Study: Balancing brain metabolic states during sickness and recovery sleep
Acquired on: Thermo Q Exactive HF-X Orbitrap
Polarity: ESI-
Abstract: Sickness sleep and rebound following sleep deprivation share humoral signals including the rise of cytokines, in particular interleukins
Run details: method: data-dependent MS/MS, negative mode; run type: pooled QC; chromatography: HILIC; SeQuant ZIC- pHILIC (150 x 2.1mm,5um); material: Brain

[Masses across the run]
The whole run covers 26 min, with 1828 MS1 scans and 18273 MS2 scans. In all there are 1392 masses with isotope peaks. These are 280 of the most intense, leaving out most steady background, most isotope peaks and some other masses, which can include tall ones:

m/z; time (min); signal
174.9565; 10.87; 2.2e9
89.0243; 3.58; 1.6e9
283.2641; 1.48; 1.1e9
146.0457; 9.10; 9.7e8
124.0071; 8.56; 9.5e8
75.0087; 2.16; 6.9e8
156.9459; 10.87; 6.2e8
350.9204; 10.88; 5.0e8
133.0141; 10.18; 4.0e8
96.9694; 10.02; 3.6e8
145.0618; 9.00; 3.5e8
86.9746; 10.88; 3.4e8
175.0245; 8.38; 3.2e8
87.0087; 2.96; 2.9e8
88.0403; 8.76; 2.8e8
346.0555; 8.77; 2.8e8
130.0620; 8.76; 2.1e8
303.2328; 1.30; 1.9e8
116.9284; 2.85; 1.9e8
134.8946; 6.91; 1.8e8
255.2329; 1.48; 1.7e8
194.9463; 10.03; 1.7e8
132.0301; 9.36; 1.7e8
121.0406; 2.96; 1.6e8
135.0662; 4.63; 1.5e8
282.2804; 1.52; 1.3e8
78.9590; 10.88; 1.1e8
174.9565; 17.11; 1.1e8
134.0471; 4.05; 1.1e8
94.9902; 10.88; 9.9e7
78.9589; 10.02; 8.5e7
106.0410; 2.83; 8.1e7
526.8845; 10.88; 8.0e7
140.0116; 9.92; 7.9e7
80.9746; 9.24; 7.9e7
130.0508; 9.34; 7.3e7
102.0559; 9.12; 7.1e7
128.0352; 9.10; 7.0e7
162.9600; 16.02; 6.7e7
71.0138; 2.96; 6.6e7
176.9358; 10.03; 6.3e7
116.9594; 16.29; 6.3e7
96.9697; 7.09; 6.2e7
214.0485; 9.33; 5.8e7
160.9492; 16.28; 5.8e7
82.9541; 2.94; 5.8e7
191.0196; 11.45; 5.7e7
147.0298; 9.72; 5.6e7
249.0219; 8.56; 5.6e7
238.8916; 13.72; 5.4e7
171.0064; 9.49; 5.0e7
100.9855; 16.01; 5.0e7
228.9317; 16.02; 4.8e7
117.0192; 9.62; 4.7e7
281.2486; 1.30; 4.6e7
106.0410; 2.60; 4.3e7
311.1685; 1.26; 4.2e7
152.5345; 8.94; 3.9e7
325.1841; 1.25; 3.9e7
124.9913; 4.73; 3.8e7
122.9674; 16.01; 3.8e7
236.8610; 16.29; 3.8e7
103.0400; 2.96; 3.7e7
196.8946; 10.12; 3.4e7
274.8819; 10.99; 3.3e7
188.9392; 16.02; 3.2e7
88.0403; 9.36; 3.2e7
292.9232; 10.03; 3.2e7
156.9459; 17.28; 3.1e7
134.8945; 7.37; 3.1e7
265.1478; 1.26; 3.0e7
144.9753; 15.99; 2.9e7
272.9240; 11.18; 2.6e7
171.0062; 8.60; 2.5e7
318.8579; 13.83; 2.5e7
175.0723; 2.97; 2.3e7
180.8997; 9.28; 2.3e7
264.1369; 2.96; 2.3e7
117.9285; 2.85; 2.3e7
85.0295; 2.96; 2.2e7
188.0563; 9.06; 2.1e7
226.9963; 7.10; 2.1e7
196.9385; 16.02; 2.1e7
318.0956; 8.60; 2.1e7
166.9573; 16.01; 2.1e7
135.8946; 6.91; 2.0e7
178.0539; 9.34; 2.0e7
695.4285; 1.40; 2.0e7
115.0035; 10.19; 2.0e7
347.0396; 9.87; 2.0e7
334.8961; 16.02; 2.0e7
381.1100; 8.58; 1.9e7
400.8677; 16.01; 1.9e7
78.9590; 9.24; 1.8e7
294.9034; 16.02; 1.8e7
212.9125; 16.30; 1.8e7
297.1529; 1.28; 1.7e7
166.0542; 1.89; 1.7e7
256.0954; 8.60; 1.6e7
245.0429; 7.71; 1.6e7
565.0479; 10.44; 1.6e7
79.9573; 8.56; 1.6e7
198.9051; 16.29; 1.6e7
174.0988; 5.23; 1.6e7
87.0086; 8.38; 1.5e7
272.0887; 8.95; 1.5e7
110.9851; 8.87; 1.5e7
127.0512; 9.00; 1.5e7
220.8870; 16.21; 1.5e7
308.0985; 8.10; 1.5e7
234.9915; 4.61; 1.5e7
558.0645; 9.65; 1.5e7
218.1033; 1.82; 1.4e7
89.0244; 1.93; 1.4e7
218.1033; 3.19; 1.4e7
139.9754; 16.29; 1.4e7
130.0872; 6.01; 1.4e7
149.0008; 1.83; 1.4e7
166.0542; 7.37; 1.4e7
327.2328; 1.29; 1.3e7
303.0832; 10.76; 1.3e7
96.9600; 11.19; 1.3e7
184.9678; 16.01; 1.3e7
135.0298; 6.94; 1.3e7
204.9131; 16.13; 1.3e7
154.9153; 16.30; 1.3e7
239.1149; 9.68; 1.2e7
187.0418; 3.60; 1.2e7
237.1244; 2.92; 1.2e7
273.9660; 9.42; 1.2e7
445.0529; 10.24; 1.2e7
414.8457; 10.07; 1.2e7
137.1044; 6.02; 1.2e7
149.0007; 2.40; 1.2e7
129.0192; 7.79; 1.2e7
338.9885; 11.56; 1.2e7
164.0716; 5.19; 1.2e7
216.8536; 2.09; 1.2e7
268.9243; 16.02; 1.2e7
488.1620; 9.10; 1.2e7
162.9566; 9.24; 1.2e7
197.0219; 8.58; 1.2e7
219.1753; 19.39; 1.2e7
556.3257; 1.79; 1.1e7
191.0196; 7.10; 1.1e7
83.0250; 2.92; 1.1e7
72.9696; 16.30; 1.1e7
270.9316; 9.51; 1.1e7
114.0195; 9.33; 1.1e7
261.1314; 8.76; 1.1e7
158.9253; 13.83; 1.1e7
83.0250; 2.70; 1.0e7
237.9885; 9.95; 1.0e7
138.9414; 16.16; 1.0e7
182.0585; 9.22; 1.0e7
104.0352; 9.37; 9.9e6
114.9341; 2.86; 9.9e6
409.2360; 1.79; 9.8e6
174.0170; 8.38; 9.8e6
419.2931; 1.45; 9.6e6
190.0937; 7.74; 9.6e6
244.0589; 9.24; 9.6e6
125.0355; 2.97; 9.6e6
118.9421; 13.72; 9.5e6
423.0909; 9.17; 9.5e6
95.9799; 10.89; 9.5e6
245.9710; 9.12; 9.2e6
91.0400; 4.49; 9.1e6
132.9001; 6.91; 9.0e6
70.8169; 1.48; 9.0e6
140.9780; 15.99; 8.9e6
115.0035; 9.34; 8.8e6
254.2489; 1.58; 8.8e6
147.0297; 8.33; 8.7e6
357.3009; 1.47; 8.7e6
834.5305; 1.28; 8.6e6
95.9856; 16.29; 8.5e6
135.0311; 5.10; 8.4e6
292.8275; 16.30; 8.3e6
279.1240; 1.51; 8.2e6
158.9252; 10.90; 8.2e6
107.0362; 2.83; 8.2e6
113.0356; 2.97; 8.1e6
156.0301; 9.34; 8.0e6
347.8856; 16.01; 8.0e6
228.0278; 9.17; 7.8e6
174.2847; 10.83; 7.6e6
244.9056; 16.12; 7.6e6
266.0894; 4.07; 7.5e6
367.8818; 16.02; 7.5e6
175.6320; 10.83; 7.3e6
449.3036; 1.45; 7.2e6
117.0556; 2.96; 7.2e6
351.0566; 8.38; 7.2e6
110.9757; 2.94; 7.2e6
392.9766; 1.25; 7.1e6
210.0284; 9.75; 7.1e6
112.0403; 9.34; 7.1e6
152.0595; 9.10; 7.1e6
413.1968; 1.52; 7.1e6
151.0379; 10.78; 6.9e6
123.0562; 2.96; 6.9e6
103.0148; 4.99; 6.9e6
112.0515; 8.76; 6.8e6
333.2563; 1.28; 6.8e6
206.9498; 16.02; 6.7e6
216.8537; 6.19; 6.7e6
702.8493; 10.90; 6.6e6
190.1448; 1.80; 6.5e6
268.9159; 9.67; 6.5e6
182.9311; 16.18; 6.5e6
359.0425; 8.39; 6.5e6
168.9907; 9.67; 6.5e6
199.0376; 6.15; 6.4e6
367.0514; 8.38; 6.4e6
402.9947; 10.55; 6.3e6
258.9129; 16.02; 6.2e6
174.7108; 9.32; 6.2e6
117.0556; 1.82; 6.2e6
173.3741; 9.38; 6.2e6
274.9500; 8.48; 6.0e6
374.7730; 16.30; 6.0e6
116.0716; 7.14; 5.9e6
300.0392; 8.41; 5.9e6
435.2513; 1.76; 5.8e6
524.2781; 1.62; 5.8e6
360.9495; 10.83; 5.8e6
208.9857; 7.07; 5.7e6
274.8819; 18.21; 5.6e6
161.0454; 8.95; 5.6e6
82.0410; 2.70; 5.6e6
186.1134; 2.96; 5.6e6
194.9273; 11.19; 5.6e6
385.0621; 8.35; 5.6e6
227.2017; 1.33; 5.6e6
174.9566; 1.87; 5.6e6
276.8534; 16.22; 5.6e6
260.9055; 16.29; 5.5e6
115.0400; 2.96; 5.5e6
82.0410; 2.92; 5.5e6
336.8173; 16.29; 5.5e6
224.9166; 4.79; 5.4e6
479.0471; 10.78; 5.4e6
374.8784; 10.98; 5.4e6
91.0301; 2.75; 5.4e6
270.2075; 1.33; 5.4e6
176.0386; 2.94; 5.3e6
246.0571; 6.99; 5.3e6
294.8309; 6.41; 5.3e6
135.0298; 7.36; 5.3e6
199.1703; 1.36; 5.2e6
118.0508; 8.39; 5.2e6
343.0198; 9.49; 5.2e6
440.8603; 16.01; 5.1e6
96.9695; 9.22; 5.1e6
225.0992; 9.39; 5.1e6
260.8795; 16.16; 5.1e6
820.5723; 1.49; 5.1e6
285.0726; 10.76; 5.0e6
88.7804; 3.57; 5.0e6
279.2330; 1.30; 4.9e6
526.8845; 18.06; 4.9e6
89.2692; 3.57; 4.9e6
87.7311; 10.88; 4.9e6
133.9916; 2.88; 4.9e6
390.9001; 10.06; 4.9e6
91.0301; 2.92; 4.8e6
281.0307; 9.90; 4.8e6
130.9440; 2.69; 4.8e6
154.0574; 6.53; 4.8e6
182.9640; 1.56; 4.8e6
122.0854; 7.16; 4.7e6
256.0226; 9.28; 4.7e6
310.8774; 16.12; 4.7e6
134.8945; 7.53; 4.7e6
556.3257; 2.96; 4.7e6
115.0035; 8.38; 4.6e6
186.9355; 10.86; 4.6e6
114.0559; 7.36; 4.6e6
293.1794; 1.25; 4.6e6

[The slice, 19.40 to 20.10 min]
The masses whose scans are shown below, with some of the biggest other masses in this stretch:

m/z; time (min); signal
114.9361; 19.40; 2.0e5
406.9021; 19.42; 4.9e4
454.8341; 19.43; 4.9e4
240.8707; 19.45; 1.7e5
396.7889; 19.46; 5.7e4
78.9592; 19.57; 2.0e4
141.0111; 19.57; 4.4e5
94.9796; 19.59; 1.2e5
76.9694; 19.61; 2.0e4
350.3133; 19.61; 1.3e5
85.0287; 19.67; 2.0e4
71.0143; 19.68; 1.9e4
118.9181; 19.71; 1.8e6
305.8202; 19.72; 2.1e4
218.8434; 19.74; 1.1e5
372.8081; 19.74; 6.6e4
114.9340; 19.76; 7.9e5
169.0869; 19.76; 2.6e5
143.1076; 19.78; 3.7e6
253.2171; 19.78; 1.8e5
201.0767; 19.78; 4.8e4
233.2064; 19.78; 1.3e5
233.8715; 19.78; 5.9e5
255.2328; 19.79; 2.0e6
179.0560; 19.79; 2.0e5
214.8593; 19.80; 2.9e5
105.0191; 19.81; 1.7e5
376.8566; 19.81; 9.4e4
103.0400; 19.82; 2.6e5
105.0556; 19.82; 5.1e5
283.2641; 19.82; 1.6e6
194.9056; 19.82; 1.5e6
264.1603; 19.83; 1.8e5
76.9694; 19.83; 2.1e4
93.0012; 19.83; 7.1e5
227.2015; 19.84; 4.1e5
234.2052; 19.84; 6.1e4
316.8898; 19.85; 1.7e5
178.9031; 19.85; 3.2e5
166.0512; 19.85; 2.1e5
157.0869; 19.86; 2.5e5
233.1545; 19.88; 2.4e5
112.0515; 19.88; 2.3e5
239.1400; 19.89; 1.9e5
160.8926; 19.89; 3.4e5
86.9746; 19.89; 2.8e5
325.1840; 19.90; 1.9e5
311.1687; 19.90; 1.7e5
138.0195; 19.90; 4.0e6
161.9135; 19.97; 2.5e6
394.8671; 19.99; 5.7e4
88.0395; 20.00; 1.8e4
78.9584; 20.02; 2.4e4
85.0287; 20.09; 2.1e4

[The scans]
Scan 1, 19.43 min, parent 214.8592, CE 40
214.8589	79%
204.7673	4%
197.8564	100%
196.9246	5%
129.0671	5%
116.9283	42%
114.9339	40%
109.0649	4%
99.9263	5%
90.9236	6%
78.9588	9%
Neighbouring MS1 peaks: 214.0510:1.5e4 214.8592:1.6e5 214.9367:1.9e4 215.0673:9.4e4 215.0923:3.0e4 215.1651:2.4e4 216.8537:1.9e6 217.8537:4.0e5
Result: Reads as inorganic or metal-containing ion. This scan alone may not settle the call. Confidence 0.78. The spectrum may be mixed.

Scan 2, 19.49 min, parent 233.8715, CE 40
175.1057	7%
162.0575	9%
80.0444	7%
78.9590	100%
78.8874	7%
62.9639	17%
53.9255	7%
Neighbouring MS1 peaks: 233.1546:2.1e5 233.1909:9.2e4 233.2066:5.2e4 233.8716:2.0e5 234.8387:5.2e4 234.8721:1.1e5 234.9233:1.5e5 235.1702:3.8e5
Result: Reads as inorganic or metal-containing ion. Confidence 0.65.

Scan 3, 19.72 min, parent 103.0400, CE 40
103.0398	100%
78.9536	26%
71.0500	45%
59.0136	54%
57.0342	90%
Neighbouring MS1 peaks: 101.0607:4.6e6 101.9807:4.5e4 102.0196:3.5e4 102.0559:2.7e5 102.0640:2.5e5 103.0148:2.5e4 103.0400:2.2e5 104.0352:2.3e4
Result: Ion formula C4H7O3-; adduct and structure open. Confidence 1.00.
Annotated peaks: 57.0342 = C3H5O- (loss of CH2O2); 59.0136 = C2H3O2- (loss of C2H4O); 103.0398 = precursor

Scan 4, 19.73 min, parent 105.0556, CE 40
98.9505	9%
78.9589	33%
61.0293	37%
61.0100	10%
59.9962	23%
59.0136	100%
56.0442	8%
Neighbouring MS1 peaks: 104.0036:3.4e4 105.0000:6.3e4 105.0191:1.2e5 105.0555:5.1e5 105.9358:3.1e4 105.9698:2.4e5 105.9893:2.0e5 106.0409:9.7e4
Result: Tentatively Diethylene glycol, OCCOCCO or a related isomer (C4H10O3, [M-H]-). Confidence 0.51. Class: Organooxygen compounds.
Annotated peaks: 59.0136 = C2H3O2- (loss of C2H6O); 61.0293 = C2H5O2- (loss of C2H4O)
Ranked candidates for C4H10O3 [M-H]-: Diethylene glycol, OCCOCCO: 0.46; something else: 0.54

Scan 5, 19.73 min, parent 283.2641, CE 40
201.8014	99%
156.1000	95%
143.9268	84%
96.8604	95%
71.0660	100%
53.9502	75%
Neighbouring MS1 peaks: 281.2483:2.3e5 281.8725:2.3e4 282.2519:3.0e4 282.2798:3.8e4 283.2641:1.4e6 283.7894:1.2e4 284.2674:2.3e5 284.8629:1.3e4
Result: Ion formula probably C18H35O2-. Some main peaks are unassigned, so the spectrum may be mixed.

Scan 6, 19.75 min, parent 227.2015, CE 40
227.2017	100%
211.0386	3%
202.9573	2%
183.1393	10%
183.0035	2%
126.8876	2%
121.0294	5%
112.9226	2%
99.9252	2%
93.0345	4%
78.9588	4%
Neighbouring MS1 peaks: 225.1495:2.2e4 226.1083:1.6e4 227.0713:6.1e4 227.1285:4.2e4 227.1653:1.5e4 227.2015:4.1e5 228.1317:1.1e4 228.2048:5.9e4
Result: Ion formula C14H27O2-; adduct and structure open. This scan alone may not settle the call.

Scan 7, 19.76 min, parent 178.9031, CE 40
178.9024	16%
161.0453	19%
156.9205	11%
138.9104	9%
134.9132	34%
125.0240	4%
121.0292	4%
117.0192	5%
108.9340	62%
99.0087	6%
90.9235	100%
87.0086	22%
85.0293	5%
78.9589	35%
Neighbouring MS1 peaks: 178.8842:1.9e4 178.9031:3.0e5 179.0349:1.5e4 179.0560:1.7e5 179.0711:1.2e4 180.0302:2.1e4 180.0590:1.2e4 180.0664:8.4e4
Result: Precursor loses CO2 to 134.9132.

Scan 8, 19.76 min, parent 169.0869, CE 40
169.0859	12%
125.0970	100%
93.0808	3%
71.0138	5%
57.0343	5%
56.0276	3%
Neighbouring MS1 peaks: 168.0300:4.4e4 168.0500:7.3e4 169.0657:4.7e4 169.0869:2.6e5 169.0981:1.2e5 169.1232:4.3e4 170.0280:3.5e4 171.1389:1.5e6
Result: C9H13O3-; most likely C9H14O3 as [M-H]-. No structure assigned. Confidence 0.97.
Annotated peaks: 57.0343 = C3H5O-; 71.0138 = C3H3O2- (loss of C6H10O); 125.0970 = C8H13O- (loss of CO2); 169.0859 = precursor
Ranked candidates for C9H14O3 [M-H]-: CC(=O)C1CC(C(=O)O)C1(C)C: 0.07; 2,2-dimethyl-4-oxocyclohexane-1-carboxylic acid, CC1(C)CC(=O)CCC1C(=O)O: 0.07; 3,3-dimethyl-4-oxocyclohexane-1-carboxylic acid, CC1(C)CC(C(=O)O)CCC1=O: 0.05; 2,2-dimethyl-5-oxocyclohexane-1-carboxylic acid, CC1(C)CCC(=O)CC1C(=O)O: 0.04; 1-methyl-2-oxabicyclo[2.2.2]octane-3-carboxylic acid, CC12CCC(CC1)C(C(=O)O)O2: 0.03; something else: 0.74

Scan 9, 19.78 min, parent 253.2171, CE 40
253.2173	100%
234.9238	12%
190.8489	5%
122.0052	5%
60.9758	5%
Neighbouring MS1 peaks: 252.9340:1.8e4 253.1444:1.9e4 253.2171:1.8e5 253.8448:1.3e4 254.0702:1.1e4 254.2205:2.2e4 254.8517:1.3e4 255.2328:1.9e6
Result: Ion formula C16H29O2-; adduct and structure open.

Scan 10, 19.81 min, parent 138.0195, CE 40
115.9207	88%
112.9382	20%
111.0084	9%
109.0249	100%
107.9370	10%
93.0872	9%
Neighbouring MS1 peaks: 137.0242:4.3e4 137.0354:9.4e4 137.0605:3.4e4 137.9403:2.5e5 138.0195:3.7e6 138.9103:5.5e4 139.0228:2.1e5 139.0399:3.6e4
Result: C6H4NO3-; most likely C6H5NO3 as [M-H]-. No structure assigned. Some main peaks are unassigned, so the spectrum may be mixed.

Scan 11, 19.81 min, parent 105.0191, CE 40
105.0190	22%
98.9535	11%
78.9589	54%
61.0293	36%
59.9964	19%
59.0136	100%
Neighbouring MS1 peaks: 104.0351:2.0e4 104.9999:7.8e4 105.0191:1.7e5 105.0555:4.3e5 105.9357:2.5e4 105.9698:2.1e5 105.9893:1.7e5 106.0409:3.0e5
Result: Ion formula C3H5O4-; adduct and structure open. Confidence 1.00.
Annotated peaks: 59.0136 = C2H3O2- (loss of CH2O2); 61.0293 = C2H5O2- (loss of CO2); 105.0190 = precursor

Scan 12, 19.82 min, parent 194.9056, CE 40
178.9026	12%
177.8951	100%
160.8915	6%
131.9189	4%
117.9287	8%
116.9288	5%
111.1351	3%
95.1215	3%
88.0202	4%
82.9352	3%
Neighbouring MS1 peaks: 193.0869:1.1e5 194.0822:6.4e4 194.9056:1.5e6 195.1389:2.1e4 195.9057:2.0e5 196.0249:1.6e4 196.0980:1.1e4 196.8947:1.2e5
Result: Reads as inorganic or metal-containing ion. Confidence 0.80.

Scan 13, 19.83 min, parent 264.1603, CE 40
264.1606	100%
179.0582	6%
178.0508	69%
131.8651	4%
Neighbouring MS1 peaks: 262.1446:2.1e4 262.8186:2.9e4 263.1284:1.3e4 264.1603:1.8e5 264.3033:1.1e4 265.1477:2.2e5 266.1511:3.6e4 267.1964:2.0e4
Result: C15H22NO3-; most likely C15H23NO3 as [M-H]-. No structure assigned. Confidence 0.79.
Annotated peaks: 178.0508 = C9H8NO3- (loss of C6H14); 264.1606 = precursor

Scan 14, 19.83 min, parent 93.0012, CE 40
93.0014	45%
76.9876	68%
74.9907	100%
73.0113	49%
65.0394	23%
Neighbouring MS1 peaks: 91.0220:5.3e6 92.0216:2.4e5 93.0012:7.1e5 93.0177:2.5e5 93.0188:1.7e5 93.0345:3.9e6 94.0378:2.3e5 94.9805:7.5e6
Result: Ion formula probably C2H5O2S-. This ion alone may not settle the call. The spectrum may be mixed.

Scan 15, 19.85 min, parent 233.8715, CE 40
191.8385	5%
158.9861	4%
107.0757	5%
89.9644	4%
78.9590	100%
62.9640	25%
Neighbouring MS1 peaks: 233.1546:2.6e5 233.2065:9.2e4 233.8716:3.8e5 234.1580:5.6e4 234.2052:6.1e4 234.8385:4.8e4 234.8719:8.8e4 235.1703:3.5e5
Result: Reads as inorganic or metal-containing ion. Confidence 0.65.

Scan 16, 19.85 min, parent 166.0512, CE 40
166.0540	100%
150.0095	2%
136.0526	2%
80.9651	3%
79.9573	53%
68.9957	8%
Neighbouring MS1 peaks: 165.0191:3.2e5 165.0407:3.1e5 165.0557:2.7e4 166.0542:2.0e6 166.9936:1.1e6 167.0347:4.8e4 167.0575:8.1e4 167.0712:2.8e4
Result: C5H12NO3S-; most likely C5H13NO3S as [M-H]-. No structure assigned. Confidence 0.82. Class: Organic sulfonic acids and derivatives.
Annotated peaks: 80.9651 = HO3S- (loss of C5H11N); 166.0540 = precursor
Ranked candidates for C5H13NO3S [M-H]-: 5-aminopentane-1-sulfonic acid, NCCCCCS(=O)(=O)O: 0.05; 2-(propylamino)ethanesulfonic acid, CCCNCCS(=O)(=O)O: 0.05; 2-methyl-1-(methylamino)propane-1-sulfonic acid, CNC(C(C)C)S(=O)(=O)O: 0.04; 3-amino-2-methylbutane-2-sulfonic acid, CC(N)C(C)(C)S(=O)(=O)O: 0.04; something else: 0.82

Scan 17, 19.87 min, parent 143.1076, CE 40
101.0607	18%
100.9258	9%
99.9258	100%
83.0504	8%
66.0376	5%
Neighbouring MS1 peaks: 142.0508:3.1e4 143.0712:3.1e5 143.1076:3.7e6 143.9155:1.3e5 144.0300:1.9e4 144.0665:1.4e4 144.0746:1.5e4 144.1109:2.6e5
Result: C8H15O2-; most likely C8H16O2 as [M-H]-. No structure assigned. Some main peaks are unassigned, so the spectrum may be mixed.

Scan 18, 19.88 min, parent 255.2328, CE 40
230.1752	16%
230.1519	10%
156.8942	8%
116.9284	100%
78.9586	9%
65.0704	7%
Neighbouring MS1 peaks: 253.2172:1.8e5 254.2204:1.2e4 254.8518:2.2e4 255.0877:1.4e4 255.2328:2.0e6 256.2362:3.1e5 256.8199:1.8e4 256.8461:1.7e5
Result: C16H31O2-; most likely C16H32O2 as [M-H]-. No structure assigned. Some main peaks are unassigned, so the spectrum may be mixed.

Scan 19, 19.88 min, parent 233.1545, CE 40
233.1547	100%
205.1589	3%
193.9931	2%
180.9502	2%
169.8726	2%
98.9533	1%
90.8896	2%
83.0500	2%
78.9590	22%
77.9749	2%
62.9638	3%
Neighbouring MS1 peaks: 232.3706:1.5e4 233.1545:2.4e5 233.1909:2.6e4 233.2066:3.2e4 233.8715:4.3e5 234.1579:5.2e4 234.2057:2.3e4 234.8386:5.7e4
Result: Ion formula C15H21O2-; adduct and structure open. This scan alone may not settle the call.

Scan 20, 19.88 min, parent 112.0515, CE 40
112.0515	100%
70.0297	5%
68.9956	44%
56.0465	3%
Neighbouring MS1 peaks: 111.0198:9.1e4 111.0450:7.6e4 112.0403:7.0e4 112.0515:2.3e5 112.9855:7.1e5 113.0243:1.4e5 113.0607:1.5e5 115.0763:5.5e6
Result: C4H6N3O-; most likely C4H7N3O as [M-H]-. No structure assigned.

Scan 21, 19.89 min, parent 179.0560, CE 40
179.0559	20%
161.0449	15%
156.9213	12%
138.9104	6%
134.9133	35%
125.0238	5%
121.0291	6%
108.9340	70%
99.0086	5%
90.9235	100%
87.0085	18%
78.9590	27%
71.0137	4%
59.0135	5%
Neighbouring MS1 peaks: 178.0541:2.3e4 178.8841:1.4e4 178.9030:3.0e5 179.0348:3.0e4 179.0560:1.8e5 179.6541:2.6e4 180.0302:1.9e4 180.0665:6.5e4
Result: Ion formula C6H11O6-; adduct and structure open. Some main peaks are unassigned, so the spectrum may be mixed. The spectrum may be mixed.

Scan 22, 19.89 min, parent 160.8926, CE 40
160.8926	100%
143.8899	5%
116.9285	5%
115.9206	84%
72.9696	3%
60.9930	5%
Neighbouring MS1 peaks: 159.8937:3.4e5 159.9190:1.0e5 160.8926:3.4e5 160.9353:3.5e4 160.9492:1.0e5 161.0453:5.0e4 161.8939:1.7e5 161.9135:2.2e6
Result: Reads as inorganic or metal-containing ion. Confidence 0.80.

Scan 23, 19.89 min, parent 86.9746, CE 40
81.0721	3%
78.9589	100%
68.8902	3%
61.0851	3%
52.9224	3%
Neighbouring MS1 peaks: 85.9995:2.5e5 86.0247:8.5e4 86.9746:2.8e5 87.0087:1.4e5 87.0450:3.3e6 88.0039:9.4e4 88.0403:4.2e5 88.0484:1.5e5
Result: Reads as inorganic or metal-containing ion. Confidence 0.65. The spectrum may be mixed.

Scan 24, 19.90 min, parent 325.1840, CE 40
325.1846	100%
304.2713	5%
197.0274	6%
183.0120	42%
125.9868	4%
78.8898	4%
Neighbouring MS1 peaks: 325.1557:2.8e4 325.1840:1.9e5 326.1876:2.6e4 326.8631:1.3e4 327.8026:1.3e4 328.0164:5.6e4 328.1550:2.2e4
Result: Tentatively Dodecylbenzenesulfonic acid, CCCCCCCCCCCCc1ccc(S(=O)(=O)O)cc1 or a related isomer (C18H30O3S, [M-H]-). Confidence 0.51. Class: Benzene and substituted derivatives.
Annotated peaks: 183.0120 = C8H7O3S-; 197.0274 = C9H9O3S-; 325.1846 = precursor

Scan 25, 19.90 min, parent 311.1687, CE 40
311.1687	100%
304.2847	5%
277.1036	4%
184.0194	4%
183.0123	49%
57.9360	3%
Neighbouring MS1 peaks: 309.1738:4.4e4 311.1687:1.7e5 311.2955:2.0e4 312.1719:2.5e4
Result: Ion formula probably C17H27O3S-. Confidence 0.80.
Annotated peaks: 183.0123 = C8H7O3S-; 311.1687 = precursor

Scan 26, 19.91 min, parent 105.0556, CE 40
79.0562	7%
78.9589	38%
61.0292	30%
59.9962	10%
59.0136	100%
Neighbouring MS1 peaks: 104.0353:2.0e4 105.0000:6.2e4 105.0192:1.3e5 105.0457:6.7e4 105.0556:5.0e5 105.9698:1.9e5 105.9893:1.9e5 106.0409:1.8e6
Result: Tentatively Diethylene glycol, OCCOCCO or a related isomer (C4H10O3, [M-H]-). Confidence 0.51. Class: Organooxygen compounds.
Annotated peaks: 59.0136 = C2H3O2- (loss of C2H6O); 61.0292 = C2H5O2- (loss of C2H4O)
Ranked candidates for C4H10O3 [M-H]-: Diethylene glycol, OCCOCCO: 0.47; something else: 0.53

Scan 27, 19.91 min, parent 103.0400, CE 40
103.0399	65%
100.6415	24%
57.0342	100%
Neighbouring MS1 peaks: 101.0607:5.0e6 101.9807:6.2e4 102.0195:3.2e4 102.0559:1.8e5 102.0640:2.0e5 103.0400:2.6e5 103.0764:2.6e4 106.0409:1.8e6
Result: Ion formula C4H7O3-; adduct and structure open. This scan alone may not settle the call. Confidence 0.98.
Annotated peaks: 57.0342 = C3H5O- (loss of CH2O2); 103.0399 = precursor

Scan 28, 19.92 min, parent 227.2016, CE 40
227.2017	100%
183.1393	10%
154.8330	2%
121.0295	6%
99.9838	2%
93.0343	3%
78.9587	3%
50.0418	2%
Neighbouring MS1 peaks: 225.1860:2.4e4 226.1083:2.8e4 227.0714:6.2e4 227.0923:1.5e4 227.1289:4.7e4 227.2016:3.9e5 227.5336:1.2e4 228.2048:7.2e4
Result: C14H27O2-; most likely C14H28O2 as [M-H]-. No structure assigned.

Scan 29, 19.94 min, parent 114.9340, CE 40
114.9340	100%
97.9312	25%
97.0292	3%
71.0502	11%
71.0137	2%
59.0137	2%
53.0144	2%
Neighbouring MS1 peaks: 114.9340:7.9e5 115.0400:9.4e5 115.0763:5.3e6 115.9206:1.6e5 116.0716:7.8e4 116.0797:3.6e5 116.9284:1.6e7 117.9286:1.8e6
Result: Unknown. The spectrum may be mixed.

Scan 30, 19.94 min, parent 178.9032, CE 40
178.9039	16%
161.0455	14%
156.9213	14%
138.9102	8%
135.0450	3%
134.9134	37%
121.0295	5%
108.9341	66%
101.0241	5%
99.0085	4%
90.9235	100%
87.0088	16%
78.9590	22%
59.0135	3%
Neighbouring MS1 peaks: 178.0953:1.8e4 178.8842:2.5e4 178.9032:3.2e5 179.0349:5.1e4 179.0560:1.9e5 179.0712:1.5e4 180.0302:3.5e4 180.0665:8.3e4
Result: Reads as inorganic or metal-containing ion. This scan alone may not settle the call. Confidence 0.78.

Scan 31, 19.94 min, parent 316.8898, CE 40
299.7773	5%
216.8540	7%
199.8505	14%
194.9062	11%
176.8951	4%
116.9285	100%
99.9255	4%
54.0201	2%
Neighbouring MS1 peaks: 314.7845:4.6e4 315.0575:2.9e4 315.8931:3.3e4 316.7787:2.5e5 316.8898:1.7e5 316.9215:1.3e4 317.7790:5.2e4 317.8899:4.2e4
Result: Reads as inorganic or metal-containing ion. Confidence 0.80. The spectrum may be mixed.

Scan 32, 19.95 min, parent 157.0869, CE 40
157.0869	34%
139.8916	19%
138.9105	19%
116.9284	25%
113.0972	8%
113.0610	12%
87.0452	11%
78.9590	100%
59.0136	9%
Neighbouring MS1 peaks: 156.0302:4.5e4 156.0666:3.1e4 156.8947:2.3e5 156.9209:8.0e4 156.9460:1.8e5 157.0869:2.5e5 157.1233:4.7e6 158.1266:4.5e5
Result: C8H13O3-; most likely C8H14O3 as [M-H]-. No structure assigned. The spectrum may be mixed.

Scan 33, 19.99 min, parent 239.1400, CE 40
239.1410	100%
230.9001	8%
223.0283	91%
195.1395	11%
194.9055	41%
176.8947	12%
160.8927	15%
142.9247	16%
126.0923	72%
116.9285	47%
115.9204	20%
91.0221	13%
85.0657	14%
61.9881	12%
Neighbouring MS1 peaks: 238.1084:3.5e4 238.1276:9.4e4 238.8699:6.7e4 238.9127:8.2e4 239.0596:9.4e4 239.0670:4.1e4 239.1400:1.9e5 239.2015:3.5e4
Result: No annotation. The spectrum may be mixed.

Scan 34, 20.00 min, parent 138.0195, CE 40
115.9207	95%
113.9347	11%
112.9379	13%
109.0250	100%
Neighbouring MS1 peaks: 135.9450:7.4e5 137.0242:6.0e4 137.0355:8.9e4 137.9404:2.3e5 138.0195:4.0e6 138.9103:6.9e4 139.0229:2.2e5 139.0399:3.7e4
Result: C6H4NO3-; most likely C6H5NO3 as [M-H]-. No structure assigned. Some main peaks are unassigned, so the spectrum may be mixed.

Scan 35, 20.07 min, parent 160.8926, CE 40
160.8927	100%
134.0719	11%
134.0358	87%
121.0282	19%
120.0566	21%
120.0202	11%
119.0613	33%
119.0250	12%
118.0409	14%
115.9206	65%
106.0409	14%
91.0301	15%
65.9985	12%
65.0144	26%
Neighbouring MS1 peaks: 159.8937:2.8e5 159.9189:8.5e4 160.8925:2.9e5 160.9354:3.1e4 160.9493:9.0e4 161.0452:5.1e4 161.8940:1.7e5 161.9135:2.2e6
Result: Reads as inorganic or metal-containing ion. This scan alone may not settle the call. Confidence 0.78.

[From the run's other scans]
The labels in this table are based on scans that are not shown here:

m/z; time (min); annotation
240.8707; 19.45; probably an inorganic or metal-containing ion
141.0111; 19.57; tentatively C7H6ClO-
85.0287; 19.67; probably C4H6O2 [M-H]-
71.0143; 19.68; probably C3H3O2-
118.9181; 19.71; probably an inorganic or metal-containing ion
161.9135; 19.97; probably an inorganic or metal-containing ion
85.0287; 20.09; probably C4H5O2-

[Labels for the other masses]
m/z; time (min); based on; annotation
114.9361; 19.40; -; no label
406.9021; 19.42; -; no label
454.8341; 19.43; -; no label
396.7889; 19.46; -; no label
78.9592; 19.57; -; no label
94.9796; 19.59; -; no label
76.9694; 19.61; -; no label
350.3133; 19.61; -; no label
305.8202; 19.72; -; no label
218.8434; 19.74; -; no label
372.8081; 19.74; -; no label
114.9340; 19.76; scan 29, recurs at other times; no label (perhaps background, or a peak's tail)
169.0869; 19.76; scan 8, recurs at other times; probably C9H14O3 [M-H]- (perhaps background, or a peak's tail)
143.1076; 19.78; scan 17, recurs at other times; probably C8H16O2 [M-H]- (the spectrum may be mixed) (perhaps background, or a peak's tail)
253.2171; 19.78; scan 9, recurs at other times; probably C16H29O2- (perhaps background, or a peak's tail)
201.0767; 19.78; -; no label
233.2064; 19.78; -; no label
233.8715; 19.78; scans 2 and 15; probably an inorganic or metal-containing ion
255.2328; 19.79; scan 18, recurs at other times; probably C16H32O2 [M-H]- (the spectrum may be mixed) (perhaps background, or a peak's tail)
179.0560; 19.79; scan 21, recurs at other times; probably C6H11O6- (the spectrum may be mixed) (perhaps background, or a peak's tail)
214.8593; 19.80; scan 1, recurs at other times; probably an inorganic or metal-containing ion (perhaps background, or a peak's tail)
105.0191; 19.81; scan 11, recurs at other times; C3H5O4- (perhaps background, or a peak's tail)
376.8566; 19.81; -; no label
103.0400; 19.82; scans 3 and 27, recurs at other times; C4H7O3- (perhaps background, or a peak's tail)
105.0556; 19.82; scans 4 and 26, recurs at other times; tentatively Diethylene glycol or an isomer, C4H10O3 [M-H]-, usually a lab contaminant (perhaps background, or a peak's tail)
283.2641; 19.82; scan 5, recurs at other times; tentatively C18H35O2- (the spectrum may be mixed) (perhaps background, or a peak's tail)
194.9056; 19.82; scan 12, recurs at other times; probably an inorganic or metal-containing ion (perhaps background, or a peak's tail)
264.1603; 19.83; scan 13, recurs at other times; probably C15H23NO3 [M-H]- (perhaps background, or a peak's tail)
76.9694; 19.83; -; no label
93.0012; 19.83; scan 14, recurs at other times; tentatively C2H5O2S- (the spectrum may be mixed) (perhaps background, or a peak's tail)
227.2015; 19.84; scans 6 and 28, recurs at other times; probably C14H28O2 [M-H]- (perhaps background, or a peak's tail)
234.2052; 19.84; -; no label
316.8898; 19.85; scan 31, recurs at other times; probably an inorganic or metal-containing ion (perhaps background, or a peak's tail)
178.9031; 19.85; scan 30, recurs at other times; probably an inorganic or metal-containing ion (perhaps background, or a peak's tail)
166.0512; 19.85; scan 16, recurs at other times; probably C5H13NO3S [M-H]- (perhaps background, or a peak's tail)
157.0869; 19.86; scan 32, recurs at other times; probably C8H14O3 [M-H]- (the spectrum may be mixed) (perhaps background, or a peak's tail)
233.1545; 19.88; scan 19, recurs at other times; probably C15H21O2- (perhaps background, or a peak's tail)
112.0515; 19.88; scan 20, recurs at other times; probably C4H7N3O [M-H]- (perhaps background, or a peak's tail)
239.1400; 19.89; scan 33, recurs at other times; no label (perhaps background, or a peak's tail)
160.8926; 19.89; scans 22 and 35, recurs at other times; probably an inorganic or metal-containing ion (perhaps background, or a peak's tail)
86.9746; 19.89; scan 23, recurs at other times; probably an inorganic or metal-containing ion (perhaps background, or a peak's tail)
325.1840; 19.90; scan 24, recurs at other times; tentatively Dodecylbenzenesulfonic acid or an isomer, C18H30O3S [M-H]-, usually a lab contaminant (perhaps background, or a peak's tail)
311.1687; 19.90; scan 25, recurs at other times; tentatively C17H27O3S- (perhaps background, or a peak's tail)
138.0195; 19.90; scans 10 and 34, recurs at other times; probably C6H5NO3 [M-H]- (the spectrum may be mixed) (perhaps background, or a peak's tail)
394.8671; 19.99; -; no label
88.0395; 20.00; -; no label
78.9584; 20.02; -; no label